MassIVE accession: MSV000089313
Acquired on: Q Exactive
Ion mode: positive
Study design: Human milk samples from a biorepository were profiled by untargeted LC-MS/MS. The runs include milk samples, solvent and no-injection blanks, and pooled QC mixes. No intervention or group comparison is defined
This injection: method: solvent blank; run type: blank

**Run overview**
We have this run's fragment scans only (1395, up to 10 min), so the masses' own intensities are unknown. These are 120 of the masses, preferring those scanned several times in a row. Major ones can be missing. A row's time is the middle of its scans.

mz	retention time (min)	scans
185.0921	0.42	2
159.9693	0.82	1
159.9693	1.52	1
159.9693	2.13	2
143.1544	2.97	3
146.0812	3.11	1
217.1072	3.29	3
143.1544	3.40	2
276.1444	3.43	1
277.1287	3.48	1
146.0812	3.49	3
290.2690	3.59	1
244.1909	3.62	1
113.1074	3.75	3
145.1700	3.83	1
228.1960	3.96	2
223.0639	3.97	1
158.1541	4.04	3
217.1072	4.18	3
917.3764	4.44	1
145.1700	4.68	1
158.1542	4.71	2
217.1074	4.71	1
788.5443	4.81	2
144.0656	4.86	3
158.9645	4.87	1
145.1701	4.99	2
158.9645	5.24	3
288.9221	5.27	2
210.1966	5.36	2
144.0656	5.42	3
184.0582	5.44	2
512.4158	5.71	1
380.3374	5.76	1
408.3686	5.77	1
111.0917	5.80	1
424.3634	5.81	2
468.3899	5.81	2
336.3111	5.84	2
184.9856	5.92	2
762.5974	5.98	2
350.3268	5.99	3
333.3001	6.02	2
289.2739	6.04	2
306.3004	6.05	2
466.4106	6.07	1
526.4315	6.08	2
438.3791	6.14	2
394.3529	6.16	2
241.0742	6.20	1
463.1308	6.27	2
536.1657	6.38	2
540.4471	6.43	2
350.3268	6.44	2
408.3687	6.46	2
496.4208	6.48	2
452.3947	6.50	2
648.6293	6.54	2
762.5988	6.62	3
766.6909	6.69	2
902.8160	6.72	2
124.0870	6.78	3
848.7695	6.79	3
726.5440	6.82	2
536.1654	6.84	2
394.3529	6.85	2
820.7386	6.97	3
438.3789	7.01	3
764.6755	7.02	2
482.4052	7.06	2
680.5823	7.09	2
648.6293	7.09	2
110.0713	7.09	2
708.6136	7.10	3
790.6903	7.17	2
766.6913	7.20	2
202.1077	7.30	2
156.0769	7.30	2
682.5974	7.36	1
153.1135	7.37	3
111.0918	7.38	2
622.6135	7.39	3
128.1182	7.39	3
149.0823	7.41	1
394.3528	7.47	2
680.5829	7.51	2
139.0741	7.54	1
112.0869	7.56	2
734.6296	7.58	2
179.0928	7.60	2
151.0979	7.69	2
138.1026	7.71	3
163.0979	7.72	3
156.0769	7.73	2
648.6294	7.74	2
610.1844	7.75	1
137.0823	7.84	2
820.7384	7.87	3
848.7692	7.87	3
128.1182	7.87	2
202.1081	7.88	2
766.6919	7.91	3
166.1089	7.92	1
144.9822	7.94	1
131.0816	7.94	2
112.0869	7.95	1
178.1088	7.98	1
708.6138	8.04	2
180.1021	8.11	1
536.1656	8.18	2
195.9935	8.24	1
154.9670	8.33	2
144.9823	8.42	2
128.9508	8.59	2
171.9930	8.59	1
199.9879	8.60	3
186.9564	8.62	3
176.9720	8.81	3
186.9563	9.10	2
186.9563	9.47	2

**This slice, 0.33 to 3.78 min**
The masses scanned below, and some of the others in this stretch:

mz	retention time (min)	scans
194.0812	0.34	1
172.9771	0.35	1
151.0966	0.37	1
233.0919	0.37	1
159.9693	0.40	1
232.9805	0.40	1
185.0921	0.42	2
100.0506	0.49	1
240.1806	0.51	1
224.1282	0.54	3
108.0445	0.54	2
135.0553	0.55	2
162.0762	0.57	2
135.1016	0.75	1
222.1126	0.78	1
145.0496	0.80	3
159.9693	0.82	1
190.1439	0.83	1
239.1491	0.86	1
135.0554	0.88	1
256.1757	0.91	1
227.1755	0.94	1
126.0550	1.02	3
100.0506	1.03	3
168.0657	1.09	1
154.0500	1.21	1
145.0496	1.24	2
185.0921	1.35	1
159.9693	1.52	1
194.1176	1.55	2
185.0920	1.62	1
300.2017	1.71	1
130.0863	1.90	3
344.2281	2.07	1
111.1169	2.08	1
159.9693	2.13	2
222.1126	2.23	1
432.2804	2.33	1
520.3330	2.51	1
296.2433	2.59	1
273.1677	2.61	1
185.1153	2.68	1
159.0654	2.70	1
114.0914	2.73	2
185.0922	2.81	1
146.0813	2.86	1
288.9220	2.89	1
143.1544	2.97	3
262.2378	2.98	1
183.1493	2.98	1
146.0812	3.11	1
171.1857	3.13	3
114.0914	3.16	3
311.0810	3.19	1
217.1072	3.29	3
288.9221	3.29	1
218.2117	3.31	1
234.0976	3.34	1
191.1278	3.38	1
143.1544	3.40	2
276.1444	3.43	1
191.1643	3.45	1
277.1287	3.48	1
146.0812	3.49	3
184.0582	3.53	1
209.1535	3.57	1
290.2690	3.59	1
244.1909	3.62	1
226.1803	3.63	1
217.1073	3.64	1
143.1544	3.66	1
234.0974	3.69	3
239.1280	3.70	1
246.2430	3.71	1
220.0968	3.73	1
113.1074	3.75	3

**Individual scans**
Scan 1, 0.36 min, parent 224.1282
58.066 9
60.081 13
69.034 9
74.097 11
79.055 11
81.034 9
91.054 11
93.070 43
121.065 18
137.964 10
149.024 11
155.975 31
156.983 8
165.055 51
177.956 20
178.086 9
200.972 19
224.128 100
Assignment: Composition C12H18NO3+; not identified further.
Annotated peaks:
- m/z 224.128 precursor
- m/z 178.086 C10H12NO2+ (loss of C2H6O)
- m/z 165.055 C9H9O3+ (loss of C3H9N)
- m/z 121.065 C8H9O+
- m/z 93.070 C7H9+
- m/z 91.054 C7H7+
- m/z 81.034 C5H5O+
- m/z 79.055 C6H7+
- m/z 74.097 C4H12N+
- m/z 69.034 C4H5O+
- m/z 60.081 C3H10N+
- m/z 58.066 C3H8N+

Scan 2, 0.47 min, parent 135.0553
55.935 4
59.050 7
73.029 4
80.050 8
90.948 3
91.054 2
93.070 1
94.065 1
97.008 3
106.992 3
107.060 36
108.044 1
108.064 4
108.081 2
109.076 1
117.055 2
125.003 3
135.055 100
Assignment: Composition C7H7N2O+; not identified further.
Annotated peaks:
- m/z 135.055 precursor
- m/z 107.060 C6H7N2+ (loss of CO)
- m/z 80.050 C5H6N+ (loss of C2HNO)

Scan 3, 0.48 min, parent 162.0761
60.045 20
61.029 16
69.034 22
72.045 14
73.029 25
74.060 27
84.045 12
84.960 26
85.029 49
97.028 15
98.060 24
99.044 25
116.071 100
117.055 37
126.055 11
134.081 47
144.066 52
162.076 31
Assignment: Composition C6H12NO4+; not identified further.
Annotated peaks:
- m/z 162.076 precursor
- m/z 144.066 C6H10NO3+ (loss of H2O)
- m/z 134.081 C5H12NO3+ (loss of CO)
- m/z 126.055 C6H8NO2+ (loss of 2 H2O)
- m/z 117.055 C5H9O3+ (loss of CH3NO)
- m/z 116.071 C5H10NO2+ (loss of CH2O2)
- m/z 99.044 C5H7O2+ (loss of CH5NO2)
- m/z 98.060 C5H8NO+ (loss of CH2O2 + H2O)
- m/z 97.028 C5H5O2+
- m/z 85.029 C4H5O2+ (loss of C2H7NO2)
- m/z 84.045 C4H6NO+ (loss of C2H6O3)
- m/z 74.060 C3H8NO+ (loss of C3H4O3)
- m/z 73.029 C3H5O2+ (loss of C3H7NO2)
- m/z 72.045 C3H6NO+ (loss of C3H6O3)
- m/z 69.034 C4H5O+ (loss of C2H7NO3)
- m/z 61.029 C2H5O2+
- m/z 60.045 C2H6NO+

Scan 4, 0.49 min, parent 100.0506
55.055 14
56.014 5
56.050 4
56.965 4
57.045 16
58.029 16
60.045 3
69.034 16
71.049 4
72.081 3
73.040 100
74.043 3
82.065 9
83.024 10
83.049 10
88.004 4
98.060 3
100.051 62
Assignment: C3H6N3O+; most likely C3H5N3O as [M+H]+. No structure assigned.
Possible structures for C3H5N3O [M+H]+ (probability):
- cyanomethylurea, N#CCNC(N)=O: 0.13
- 5-amino-1H-imidazol-4-ol, Nc1[nH]cnc1O: 0.07
- N=C1OC(=N)C1N (in silico): 0.06
- 4-amino-1,3-dihydroimidazol-2-one, Nc1c[nH]c(=O)[nH]1: 0.05
- 2,5-dihydro-1H-1,3,5-triazin-6-one, O=C1NC=NCN1: 0.05
- none of these: 0.64
Annotated peaks:
- m/z 100.051 precursor
- m/z 83.024 C3H3N2O+ (loss of NH3)
- m/z 73.040 C2H5N2O+ (loss of HCN)
- m/z 58.029 C2H4NO+ (loss of CH2N2)
- m/z 57.045 C2H5N2+ (loss of HNCO)
- m/z 56.014 C2H2NO+ (loss of CH4N2)

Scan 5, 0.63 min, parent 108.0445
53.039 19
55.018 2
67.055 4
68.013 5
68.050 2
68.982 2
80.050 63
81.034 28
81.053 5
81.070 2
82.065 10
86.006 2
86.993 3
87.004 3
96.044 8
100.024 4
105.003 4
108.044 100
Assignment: Composition C6H6NO+; not identified further.
Possible structures (probability):
- 3-amino-4-hydroxycyclohexa-2,5-dien-1-one, NC1=CC(=O)C=CC1O as [M+H-H2O]+: 0.18
- Pyridine-3-carbaldehyde, O=Cc1cccnc1 as [M+H]+: 0.05
- none of these: 0.77
Annotated peaks:
- m/z 108.044 precursor
- m/z 81.034 C5H5O+ (loss of HCN)
- m/z 80.050 C5H6N+ (loss of CO)
- m/z 68.013 C3H2NO+ (loss of C3H4)
- m/z 53.039 C4H5+ (loss of C2HNO)

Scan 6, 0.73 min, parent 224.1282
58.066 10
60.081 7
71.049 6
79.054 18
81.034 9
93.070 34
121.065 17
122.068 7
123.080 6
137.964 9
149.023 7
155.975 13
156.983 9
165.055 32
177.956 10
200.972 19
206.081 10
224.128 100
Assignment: Composition C12H18NO3+; not identified further.
Annotated peaks:
- m/z 224.128 precursor
- m/z 165.055 C9H9O3+ (loss of C3H9N)
- m/z 123.080 C8H11O+
- m/z 121.065 C8H9O+
- m/z 93.070 C7H9+
- m/z 81.034 C5H5O+
- m/z 79.054 C6H7+
- m/z 71.049 C4H7O+
- m/z 60.081 C3H10N+
- m/z 58.066 C3H8N+

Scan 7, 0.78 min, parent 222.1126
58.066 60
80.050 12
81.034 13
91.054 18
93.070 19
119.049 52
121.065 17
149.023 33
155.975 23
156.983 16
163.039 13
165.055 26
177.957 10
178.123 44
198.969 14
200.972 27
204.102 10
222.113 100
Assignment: Composition C12H16NO3+; not identified further.
Annotated peaks:
- m/z 222.113 precursor
- m/z 204.102 C12H14NO2+ (loss of H2O)
- m/z 178.123 C11H16NO+ (loss of CO2)
- m/z 165.055 C9H9O3+ (loss of C3H7N)
- m/z 163.039 C9H7O3+ (loss of C3H9N)
- m/z 149.023 C8H5O3+ (loss of C4H11N)
- m/z 121.065 C8H9O+
- m/z 119.049 C8H7O+
- m/z 93.070 C7H9+
- m/z 91.054 C7H7+
- m/z 81.034 C5H5O+
- m/z 80.050 C5H6N+
- m/z 58.066 C3H8N+

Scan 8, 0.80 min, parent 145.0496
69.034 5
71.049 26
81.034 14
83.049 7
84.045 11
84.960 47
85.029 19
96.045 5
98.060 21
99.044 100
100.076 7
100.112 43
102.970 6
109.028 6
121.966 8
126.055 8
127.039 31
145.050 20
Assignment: Composition C6H9O4+; not identified further.
Annotated peaks:
- m/z 145.050 precursor
- m/z 127.039 C6H7O3+ (loss of H2O)
- m/z 109.028 C6H5O2+ (loss of 2 H2O)
- m/z 99.044 C5H7O2+ (loss of CH2O2)
- m/z 85.029 C4H5O2+ (loss of C2H4O2)
- m/z 83.049 C5H7O+ (loss of CH2O3)
- m/z 81.034 C5H5O+ (loss of CH2O2 + H2O)
- m/z 71.049 C4H7O+ (loss of C2H2O3)
- m/z 69.034 C4H5O+ (loss of C2H4O3)

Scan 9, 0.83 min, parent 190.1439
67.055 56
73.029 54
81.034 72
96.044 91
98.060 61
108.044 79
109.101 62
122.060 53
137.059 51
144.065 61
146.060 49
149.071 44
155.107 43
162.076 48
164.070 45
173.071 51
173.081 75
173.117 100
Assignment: Composition C9H20NO3+; not identified further.
Annotated peaks:
- m/z 173.117 C9H17O3+ (loss of NH3)
- m/z 155.107 C9H15O2+ (loss of H2O + NH3)
- m/z 109.101 C8H13+
- m/z 81.034 C5H5O+
- m/z 73.029 C3H5O2+
- m/z 67.055 C5H7+

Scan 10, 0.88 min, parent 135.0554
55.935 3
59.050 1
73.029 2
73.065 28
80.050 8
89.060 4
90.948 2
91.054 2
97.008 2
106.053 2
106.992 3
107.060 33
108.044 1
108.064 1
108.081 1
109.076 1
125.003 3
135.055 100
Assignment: Composition C7H7N2O+; not identified further.
Annotated peaks:
- m/z 135.055 precursor
- m/z 107.060 C6H7N2+ (loss of CO)
- m/z 80.050 C5H6N+ (loss of C2HNO)

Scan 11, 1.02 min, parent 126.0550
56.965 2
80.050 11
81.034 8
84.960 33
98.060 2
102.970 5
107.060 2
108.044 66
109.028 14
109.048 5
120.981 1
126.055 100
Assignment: C6H8NO2+; most likely C6H7NO2 as [M+H]+. No structure assigned.
Possible structures for C6H7NO2 [M+H]+ (probability):
- 4-aminobenzene-1,3-diol, Nc1ccc(O)cc1O: 0.11
- 4-Aminocatechol, Nc1ccc(O)c(O)c1: 0.11
- 3-aminobenzene-1,2-diol, Nc1cccc(O)c1O: 0.07
- 2-aminobenzene-1,3-diol, Nc1c(O)cccc1O: 0.05
- aminohydroquinone, Nc1cc(O)ccc1O: 0.04
- none of these: 0.62
Annotated peaks:
- m/z 126.055 precursor
- m/z 109.028 C6H5O2+ (loss of NH3)
- m/z 108.044 C6H6NO+ (loss of H2O)
- m/z 81.034 C5H5O+ (loss of CH3NO)
- m/z 80.050 C5H6N+ (loss of CH2O2)

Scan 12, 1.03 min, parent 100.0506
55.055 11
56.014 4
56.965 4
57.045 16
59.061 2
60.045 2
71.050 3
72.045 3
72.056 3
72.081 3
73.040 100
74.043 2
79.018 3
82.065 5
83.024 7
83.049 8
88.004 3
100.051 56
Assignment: C3H6N3O+; most likely C3H5N3O as [M+H]+. No structure assigned.
Possible structures for C3H5N3O [M+H]+ (probability):
- cyanomethylurea, N#CCNC(N)=O: 0.13
- 5-amino-1H-imidazol-4-ol, Nc1[nH]cnc1O: 0.07
- N=C1OC(=N)C1N (in silico): 0.06
- 4-amino-1,3-dihydroimidazol-2-one, Nc1c[nH]c(=O)[nH]1: 0.05
- 2,5-dihydro-1H-1,3,5-triazin-6-one, O=C1NC=NCN1: 0.05
- none of these: 0.64
Annotated peaks:
- m/z 100.051 precursor
- m/z 83.024 C3H3N2O+ (loss of NH3)
- m/z 73.040 C2H5N2O+ (loss of HCN)
- m/z 57.045 C2H5N2+ (loss of HNCO)
- m/z 56.014 C2H2NO+ (loss of CH4N2)

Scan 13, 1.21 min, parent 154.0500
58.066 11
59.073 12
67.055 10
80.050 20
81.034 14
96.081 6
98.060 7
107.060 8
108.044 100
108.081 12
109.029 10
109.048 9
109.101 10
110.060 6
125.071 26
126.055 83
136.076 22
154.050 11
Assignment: C7H8NO3+; most likely C7H7NO3 as [M+H]+. No structure assigned.
Annotated peaks:
- m/z 154.050 precursor
- m/z 126.055 C6H8NO2+ (loss of CO)
- m/z 110.060 C6H8NO+ (loss of CO2)
- m/z 109.029 C6H5O2+ (loss of CH3NO)
- m/z 108.044 C6H6NO+ (loss of CH2O2)
- m/z 98.060 C5H8NO+ (loss of C2O2)
- m/z 81.034 C5H5O+ (loss of C2H3NO2)
- m/z 80.050 C5H6N+ (loss of C2H2O3)
- m/z 67.055 C5H7+ (loss of C2HNO3)

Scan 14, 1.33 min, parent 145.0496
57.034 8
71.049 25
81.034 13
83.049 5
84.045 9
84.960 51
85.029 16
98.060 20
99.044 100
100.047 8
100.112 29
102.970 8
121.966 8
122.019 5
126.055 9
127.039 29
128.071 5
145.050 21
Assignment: Composition C6H9O4+; not identified further.
Annotated peaks:
- m/z 145.050 precursor
- m/z 127.039 C6H7O3+ (loss of H2O)
- m/z 99.044 C5H7O2+ (loss of CH2O2)
- m/z 85.029 C4H5O2+ (loss of C2H4O2)
- m/z 83.049 C5H7O+ (loss of CH2O3)
- m/z 81.034 C5H5O+ (loss of CH2O2 + H2O)
- m/z 71.049 C4H7O+ (loss of C2H2O3)
- m/z 57.034 C3H5O+ (loss of C3H4O3)

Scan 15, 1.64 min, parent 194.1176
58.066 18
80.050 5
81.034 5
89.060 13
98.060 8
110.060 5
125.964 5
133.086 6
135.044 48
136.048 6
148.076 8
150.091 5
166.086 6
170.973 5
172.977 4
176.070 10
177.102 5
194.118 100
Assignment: Composition C11H16NO2+; not identified further.
Possible structures (probability):
- (3-carboxyphenyl)methyl-trimethylazanium, C[N+](C)(C)Cc1cccc(C(=O)O)c1 as [M]+: 0.21
- (4-carboxyphenyl)methyl-trimethylazanium, C[N+](C)(C)Cc1ccc(C(=O)O)cc1 as [M]+: 0.15
- 1,3-Benzodioxolylbutanamine, CCC(N)Cc1ccc2c(c1)OCO2 as [M+H]+: 0.08
- C[N+](C)(C)Cc1ccc2c(c1)OCO2 as [M]+ (in silico): 0.03
- none of these: 0.53
Annotated peaks:
- m/z 194.118 precursor
- m/z 166.086 C9H12NO2+ (loss of C2H4)
- m/z 150.091 C9H12NO+ (loss of C2H4O)
- m/z 148.076 C9H10NO+ (loss of C2H6O)
- m/z 135.044 C8H7O2+ (loss of C3H9N)
- m/z 110.060 C6H8NO+ (loss of C5H8O)
- m/z 98.060 C5H8NO+ (loss of C6H8O)
- m/z 81.034 C5H5O+
- m/z 80.050 C5H6N+
- m/z 58.066 C3H8N+

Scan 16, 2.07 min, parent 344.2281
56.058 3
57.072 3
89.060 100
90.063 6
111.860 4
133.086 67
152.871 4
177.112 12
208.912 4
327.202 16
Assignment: [M+NH4]+ of C14H30O8: heptaethylene glycol, OCCOCCOCCOCCOCCOCCOCCO, or an isomer much like it. Likely class: Organooxygen compounds.
Possible structures for C14H30O8 [M+NH4]+ (probability):
- heptaethylene glycol, OCCOCCOCCOCCOCCOCCOCCO: 0.47
- none of these: 0.53
Annotated peaks:
- m/z 327.202 C14H31O8+ (loss of NH3)
- m/z 177.112 C8H17O4+
- m/z 133.086 C6H13O3+
- m/z 89.060 C4H9O2+

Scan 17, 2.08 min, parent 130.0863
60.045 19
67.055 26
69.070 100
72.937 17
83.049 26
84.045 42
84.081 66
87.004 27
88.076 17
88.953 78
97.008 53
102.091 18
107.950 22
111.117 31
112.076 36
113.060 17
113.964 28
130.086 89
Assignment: Composition C6H12NO2+; not identified further.
Annotated peaks:
- m/z 130.086 precursor
- m/z 113.060 C6H9O2+ (loss of NH3)
- m/z 112.076 C6H10NO+ (loss of H2O)
- m/z 102.091 C5H12NO+ (loss of CO)
- m/z 88.076 C4H10NO+ (loss of C2H2O)
- m/z 84.081 C5H10N+ (loss of CH2O2)
- m/z 84.045 C4H6NO+ (loss of C2H6O)
- m/z 83.049 C5H7O+ (loss of CH5NO)
- m/z 69.070 C5H9+ (loss of CH3NO2)
- m/z 67.055 C5H7+ (loss of CH5NO2)
- m/z 60.045 C2H6NO+ (loss of C4H6O)

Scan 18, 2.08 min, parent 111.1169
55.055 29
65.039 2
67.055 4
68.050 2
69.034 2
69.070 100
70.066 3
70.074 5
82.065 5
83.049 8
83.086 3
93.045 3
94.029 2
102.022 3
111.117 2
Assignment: Composition C8H15+; not identified further.
Annotated peaks:
- m/z 111.117 precursor
- m/z 69.070 C5H9+ (loss of C3H6)
- m/z 55.055 C4H7+ (loss of C4H8)

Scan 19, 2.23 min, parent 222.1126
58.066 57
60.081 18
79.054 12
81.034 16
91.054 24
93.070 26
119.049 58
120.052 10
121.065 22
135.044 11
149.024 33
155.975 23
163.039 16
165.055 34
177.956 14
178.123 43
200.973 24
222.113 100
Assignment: Composition C12H16NO3+; not identified further.
Annotated peaks:
- m/z 222.113 precursor
- m/z 178.123 C11H16NO+ (loss of CO2)
- m/z 165.055 C9H9O3+ (loss of C3H7N)
- m/z 163.039 C9H7O3+ (loss of C3H9N)
- m/z 149.024 C8H5O3+ (loss of C4H11N)
- m/z 135.044 C8H7O2+ (loss of C4H9NO)
- m/z 121.065 C8H9O+
- m/z 119.049 C8H7O+
- m/z 93.070 C7H9+
- m/z 91.054 C7H7+
- m/z 81.034 C5H5O+
- m/z 79.054 C6H7+
- m/z 60.081 C3H10N+
- m/z 58.066 C3H8N+

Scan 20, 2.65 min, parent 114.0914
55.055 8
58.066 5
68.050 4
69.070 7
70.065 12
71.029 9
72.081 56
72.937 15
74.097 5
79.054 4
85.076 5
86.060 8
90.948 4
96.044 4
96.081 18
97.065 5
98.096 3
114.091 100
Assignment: Composition C6H12NO+; not identified further.
Annotated peaks:
- m/z 114.091 precursor
- m/z 97.065 C6H9O+ (loss of NH3)
- m/z 96.081 C6H10N+ (loss of H2O)
- m/z 86.060 C4H8NO+ (loss of C2H4)
- m/z 79.054 C6H7+ (loss of H2O + NH3)
- m/z 72.081 C4H10N+ (loss of C2H2O)
- m/z 70.065 C4H8N+ (loss of C2H4O)
- m/z 69.070 C5H9+ (loss of CH3NO)
- m/z 68.050 C4H6N+ (loss of C2H6O)
- m/z 58.066 C3H8N+ (loss of C3H4O)
- m/z 55.055 C4H7+ (loss of C2H5NO)

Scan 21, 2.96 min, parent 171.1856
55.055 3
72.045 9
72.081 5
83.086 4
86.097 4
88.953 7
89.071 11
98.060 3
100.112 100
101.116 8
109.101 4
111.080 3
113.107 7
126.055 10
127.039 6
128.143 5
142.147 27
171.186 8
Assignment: C10H23N2+; most likely C10H22N2 as [M+H]+. No structure assigned.
Annotated peaks:
- m/z 171.186 precursor
- m/z 128.143 C8H18N+ (loss of C2H5N)
- m/z 113.107 C6H13N2+ (loss of C4H10)
- m/z 100.112 C6H14N+ (loss of C4H9N)
- m/z 83.086 C6H11+ (loss of C4H12N2)
- m/z 72.081 C4H10N+ (loss of C6H13N)

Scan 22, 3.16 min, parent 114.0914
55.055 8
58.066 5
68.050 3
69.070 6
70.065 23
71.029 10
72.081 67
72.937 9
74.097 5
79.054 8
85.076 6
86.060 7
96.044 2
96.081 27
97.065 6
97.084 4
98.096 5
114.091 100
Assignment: Composition C6H12NO+; not identified further.
Annotated peaks:
- m/z 114.091 precursor
- m/z 97.065 C6H9O+ (loss of NH3)
- m/z 96.081 C6H10N+ (loss of H2O)
- m/z 86.060 C4H8NO+ (loss of C2H4)
- m/z 79.054 C6H7+ (loss of H2O + NH3)
- m/z 72.081 C4H10N+ (loss of C2H2O)
- m/z 70.065 C4H8N+ (loss of C2H4O)
- m/z 69.070 C5H9+ (loss of CH3NO)
- m/z 58.066 C3H8N+ (loss of C3H4O)
- m/z 55.055 C4H7+ (loss of C2H5NO)

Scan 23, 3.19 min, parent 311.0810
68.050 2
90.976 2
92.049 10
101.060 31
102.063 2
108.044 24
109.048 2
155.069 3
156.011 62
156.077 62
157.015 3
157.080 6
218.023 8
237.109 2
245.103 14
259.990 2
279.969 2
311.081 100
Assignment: Level 3: C12H14N4O4S | [M+H]+ | Sulfadimethoxine or isomer | S(=O)(=O)(Nc1cc(OC)nc(OC)n1)c1ccc(N)cc1 Ambiguous: Sulfadoxine (COc1ncnc(NS(=O)(=O)c2ccc(N)cc2)c1OC) fits too. Belongs to Benzenoids > Benzene and substituted derivatives.
Annotated peaks:
- m/z 311.081 precursor
- m/z 245.103 C12H13N4O2+ (loss of H2O2S)
- m/z 218.023 C6H8N3O4S+ (loss of C6H7N)
- m/z 156.077 C6H10N3O2+
- m/z 156.011 C6H6NO2S+
- m/z 108.044 C6H6NO+

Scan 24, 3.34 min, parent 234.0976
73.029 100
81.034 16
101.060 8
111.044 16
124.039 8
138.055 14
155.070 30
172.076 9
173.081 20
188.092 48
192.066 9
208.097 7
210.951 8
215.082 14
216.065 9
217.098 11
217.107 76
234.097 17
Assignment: Composition C9H16NO6+; not identified further.
Possible structures for C9H15NO6 [M+H]+ (probability):
- 2-[bis(2-formyloxyethyl)amino]ethyl formate, O=COCCN(CCOC=O)CCOC=O: 0.17
- 2-[(1-carboxy-2-methylpropyl)amino]butanedioic acid, CC(C)C(NC(CC(=O)O)C(=O)O)C(=O)O: 0.04
- 2-[[(1S)-1-carboxyethyl]amino]hexanedioic acid, CC(NC(CCCC(=O)O)C(=O)O)C(=O)O: 0.03
- none of these: 0.76
Annotated peaks:
- m/z 234.097 precursor
- m/z 188.092 C8H14NO4+ (loss of CH2O2)
- m/z 173.081 C8H13O4+ (loss of CH3NO2)
- m/z 155.070 C8H11O3+ (loss of CH5NO3)
- m/z 138.055 C7H8NO2+
- m/z 124.039 C6H6NO2+
- m/z 111.044 C6H7O2+
- m/z 101.060 C5H9O2+
- m/z 81.034 C5H5O+
- m/z 73.029 C3H5O2+

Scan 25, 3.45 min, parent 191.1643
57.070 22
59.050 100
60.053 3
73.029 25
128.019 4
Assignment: C10H23O3+; most likely C10H22O3 as [M+H]+. No structure assigned. Likely class: Organooxygen compounds.
Possible structures for C10H22O3 [M+H]+ (probability):
- 1-(1-butoxypropan-2-yloxy)propan-2-ol, CCCCOCC(C)OCC(C)O: 0.22
- 2-(2-butoxypropoxy)propan-1-ol, CCCCOC(C)COC(C)CO: 0.06
- 3-(3-butoxypropoxy)propan-1-ol, CCCCOCCCOCCCO (in silico): 0.04
- none of these: 0.68
Annotated peaks:
- m/z 73.029 C3H5O2+
- m/z 59.050 C3H7O+
- m/z 57.070 C4H9+

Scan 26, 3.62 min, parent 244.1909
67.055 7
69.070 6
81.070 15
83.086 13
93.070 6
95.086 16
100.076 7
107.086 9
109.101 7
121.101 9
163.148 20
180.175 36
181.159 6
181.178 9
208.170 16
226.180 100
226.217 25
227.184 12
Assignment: C13H26NO3+; most likely C13H25NO3 as [M+H]+. No structure assigned.
Possible structures for C13H25NO3 [M+H]+ (probability):
- 13-amino-13-oxotridecanoic acid, NC(=O)CCCCCCCCCCCC(=O)O (in silico): 0.21
- none of these: 0.79
Annotated peaks:
- m/z 226.180 C13H24NO2+ (loss of H2O)
- m/z 208.170 C13H22NO+ (loss of 2 H2O)
- m/z 181.159 C12H21O+ (loss of CH5NO2)
- m/z 180.175 C12H22N+ (loss of CH2O2 + H2O)
- m/z 163.148 C12H19+
- m/z 121.101 C9H13+
- m/z 109.101 C8H13+
- m/z 107.086 C8H11+
- m/z 100.076 C5H10NO+
- m/z 95.086 C7H11+
- m/z 93.070 C7H9+
- m/z 83.086 C6H11+
- m/z 81.070 C6H9+
- m/z 69.070 C5H9+
- m/z 67.055 C5H7+

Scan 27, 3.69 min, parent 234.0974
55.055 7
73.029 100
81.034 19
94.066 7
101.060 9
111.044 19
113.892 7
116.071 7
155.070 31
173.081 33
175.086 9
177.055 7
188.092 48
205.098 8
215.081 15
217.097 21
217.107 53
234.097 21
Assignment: Composition C9H16NO6+; not identified further.
Possible structures for C9H15NO6 [M+H]+ (probability):
- 2-[bis(2-formyloxyethyl)amino]ethyl formate, O=COCCN(CCOC=O)CCOC=O: 0.17
- 2-[(1-carboxy-2-methylpropyl)amino]butanedioic acid, CC(C)C(NC(CC(=O)O)C(=O)O)C(=O)O: 0.04
- 2-[[(1S)-1-carboxyethyl]amino]hexanedioic acid, CC(NC(CCCC(=O)O)C(=O)O)C(=O)O: 0.03
- none of these: 0.76
Annotated peaks:
- m/z 234.097 precursor
- m/z 188.092 C8H14NO4+ (loss of CH2O2)
- m/z 173.081 C8H13O4+ (loss of CH3NO2)
- m/z 155.070 C8H11O3+ (loss of CH5NO3)
- m/z 116.071 C5H10NO2+
- m/z 111.044 C6H7O2+
- m/z 101.060 C5H9O2+
- m/z 94.066 C6H8N+
- m/z 81.034 C5H5O+
- m/z 73.029 C3H5O2+
- m/z 55.055 C4H7+

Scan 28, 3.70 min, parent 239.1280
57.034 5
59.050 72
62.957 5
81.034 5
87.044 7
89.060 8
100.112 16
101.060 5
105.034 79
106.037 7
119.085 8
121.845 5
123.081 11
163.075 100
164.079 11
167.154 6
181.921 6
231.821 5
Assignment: C13H19O4+; most likely C13H18O4 as [M+H]+. No structure assigned. Likely class: Benzene and substituted derivatives.
Possible structures for C13H18O4 [M+H]+ (probability):
- 1-(1-hydroxypropan-2-yloxy)propan-2-yl benzoate, CC(CO)OCC(C)OC(=O)c1ccccc1: 0.05
- 3-(3-hydroxypropoxy)propyl benzoate, O=C(OCCCOCCCO)c1ccccc1: 0.04
- 1-(2-hydroxypropoxy)propan-2-yl benzoate, CC(O)COCC(C)OC(=O)c1ccccc1: 0.03
- none of these: 0.88
Annotated peaks:
- m/z 163.075 C10H11O2+ (loss of C3H8O2)
- m/z 123.081 C8H11O+
- m/z 119.085 C9H11+
- m/z 105.034 C7H5O+
- m/z 101.060 C5H9O2+
- m/z 89.060 C4H9O2+
- m/z 87.044 C4H7O2+
- m/z 81.034 C5H5O+
- m/z 59.050 C3H7O+
- m/z 57.034 C3H5O+

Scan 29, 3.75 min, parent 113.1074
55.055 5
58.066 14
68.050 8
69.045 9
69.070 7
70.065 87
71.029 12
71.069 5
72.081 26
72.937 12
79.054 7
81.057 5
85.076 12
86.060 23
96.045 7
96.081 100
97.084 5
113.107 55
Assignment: Composition C6H13N2+; not identified further.
Annotated peaks:
- m/z 113.107 precursor
- m/z 96.081 C6H10N+ (loss of NH3)
- m/z 85.076 C4H9N2+ (loss of C2H4)
- m/z 72.081 C4H10N+ (loss of C2H3N)
- m/z 70.065 C4H8N+ (loss of C2H5N)
- m/z 69.070 C5H9+ (loss of CH4N2)
- m/z 69.045 C3H5N2+ (loss of C3H8)
- m/z 68.050 C4H6N+ (loss of C2H7N)
- m/z 58.066 C3H8N+ (loss of C3H5N)
- m/z 55.055 C4H7+ (loss of C2H6N2)

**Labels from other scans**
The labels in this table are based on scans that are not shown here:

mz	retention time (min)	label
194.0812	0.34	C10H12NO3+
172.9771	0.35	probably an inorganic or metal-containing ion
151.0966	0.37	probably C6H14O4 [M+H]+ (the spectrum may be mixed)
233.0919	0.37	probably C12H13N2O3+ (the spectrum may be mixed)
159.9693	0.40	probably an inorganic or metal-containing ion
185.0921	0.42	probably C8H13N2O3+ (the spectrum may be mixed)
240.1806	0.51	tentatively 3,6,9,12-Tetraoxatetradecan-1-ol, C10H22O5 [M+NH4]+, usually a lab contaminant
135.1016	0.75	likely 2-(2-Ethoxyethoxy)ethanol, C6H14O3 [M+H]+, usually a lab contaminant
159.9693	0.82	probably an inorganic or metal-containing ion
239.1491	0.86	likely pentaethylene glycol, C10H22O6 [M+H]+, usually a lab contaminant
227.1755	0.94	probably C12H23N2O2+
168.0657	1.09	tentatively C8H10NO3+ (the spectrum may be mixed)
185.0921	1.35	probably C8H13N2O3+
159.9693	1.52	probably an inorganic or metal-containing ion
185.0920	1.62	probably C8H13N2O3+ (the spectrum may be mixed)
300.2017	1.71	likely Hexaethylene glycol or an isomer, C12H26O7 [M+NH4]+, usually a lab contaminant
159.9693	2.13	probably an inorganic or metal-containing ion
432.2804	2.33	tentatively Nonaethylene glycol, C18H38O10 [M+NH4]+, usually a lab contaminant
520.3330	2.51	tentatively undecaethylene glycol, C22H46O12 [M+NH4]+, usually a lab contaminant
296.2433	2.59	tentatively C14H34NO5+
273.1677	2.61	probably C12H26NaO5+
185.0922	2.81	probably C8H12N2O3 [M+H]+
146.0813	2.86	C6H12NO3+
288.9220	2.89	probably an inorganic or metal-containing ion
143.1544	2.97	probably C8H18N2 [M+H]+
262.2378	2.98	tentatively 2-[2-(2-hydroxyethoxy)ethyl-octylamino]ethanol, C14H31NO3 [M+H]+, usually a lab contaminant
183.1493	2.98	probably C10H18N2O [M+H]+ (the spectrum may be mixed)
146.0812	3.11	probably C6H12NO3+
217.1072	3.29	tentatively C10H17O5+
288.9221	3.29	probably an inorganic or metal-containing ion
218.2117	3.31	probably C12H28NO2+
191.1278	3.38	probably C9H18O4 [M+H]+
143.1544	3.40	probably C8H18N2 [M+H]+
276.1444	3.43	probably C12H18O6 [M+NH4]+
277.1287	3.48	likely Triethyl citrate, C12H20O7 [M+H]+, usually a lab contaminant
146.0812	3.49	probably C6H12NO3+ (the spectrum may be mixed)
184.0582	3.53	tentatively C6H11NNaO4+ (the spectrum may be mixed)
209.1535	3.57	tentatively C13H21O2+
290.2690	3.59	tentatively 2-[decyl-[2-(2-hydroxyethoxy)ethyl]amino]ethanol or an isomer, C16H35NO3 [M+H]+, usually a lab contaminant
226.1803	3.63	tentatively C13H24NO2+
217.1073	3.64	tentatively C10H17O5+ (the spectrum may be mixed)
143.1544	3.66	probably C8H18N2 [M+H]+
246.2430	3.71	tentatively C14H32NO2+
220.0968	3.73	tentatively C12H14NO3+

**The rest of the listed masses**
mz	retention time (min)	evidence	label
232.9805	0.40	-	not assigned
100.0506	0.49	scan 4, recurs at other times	probably C3H5N3O [M+H]+ (perhaps background, or a peak's tail)
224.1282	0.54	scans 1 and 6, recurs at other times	C12H18NO3+ (perhaps background, or a peak's tail)
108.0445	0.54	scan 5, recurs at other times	C6H6NO+ (perhaps background, or a peak's tail)
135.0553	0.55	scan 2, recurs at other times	C7H7N2O+ (perhaps background, or a peak's tail)
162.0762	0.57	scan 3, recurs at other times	C6H12NO4+ (perhaps background, or a peak's tail)
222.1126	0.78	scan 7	C12H16NO3+
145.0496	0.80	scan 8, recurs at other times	C6H9O4+ (perhaps background, or a peak's tail)
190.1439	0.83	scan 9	C9H20NO3+
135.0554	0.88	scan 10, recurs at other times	C7H7N2O+ (perhaps background, or a peak's tail)
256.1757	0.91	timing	probably [M+NH4]+ of the molecule that gives 239.1491 (likely pentaethylene glycol), usually a lab contaminant
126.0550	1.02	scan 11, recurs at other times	probably C6H7NO2 [M+H]+ (perhaps background, or a peak's tail)
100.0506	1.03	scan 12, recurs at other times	probably C3H5N3O [M+H]+ (perhaps background, or a peak's tail)
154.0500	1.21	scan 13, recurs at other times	probably C7H7NO3 [M+H]+ (perhaps background, or a peak's tail)
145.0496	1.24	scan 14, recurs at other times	C6H9O4+ (perhaps background, or a peak's tail)
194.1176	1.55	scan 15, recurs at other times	C11H16NO2+ (perhaps background, or a peak's tail)
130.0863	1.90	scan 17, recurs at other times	C6H12NO2+ (perhaps background, or a peak's tail)
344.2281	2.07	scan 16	heptaethylene glycol or an isomer, C14H30O8 [M+NH4]+, usually a lab contaminant
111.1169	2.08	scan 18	C8H15+
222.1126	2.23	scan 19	C12H16NO3+
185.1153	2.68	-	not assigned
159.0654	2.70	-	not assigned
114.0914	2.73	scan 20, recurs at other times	C6H12NO+ (perhaps background, or a peak's tail)
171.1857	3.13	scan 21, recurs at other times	probably C10H22N2 [M+H]+ (perhaps background, or a peak's tail)
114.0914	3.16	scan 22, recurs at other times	C6H12NO+ (perhaps background, or a peak's tail)
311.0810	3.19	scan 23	tentatively Sulfadimethoxine or an isomer, C12H14N4O4S [M+H]+, often an added standard
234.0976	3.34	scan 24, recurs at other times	C9H16NO6+ (perhaps background, or a peak's tail)
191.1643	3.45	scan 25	probably C10H22O3 [M+H]+
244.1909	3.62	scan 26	probably C13H25NO3 [M+H]+
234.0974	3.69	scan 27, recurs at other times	C9H16NO6+ (perhaps background, or a peak's tail)
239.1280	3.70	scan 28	probably C13H18O4 [M+H]+
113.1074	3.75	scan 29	C6H13N2+

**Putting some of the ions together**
- At 0.86 min, 2 masses probably come from one molecule, likely pentaethylene glycol (C10H22O6), usually a lab contaminant: 239.1491 [M+H]+ and 256.1757 [M+NH4]+.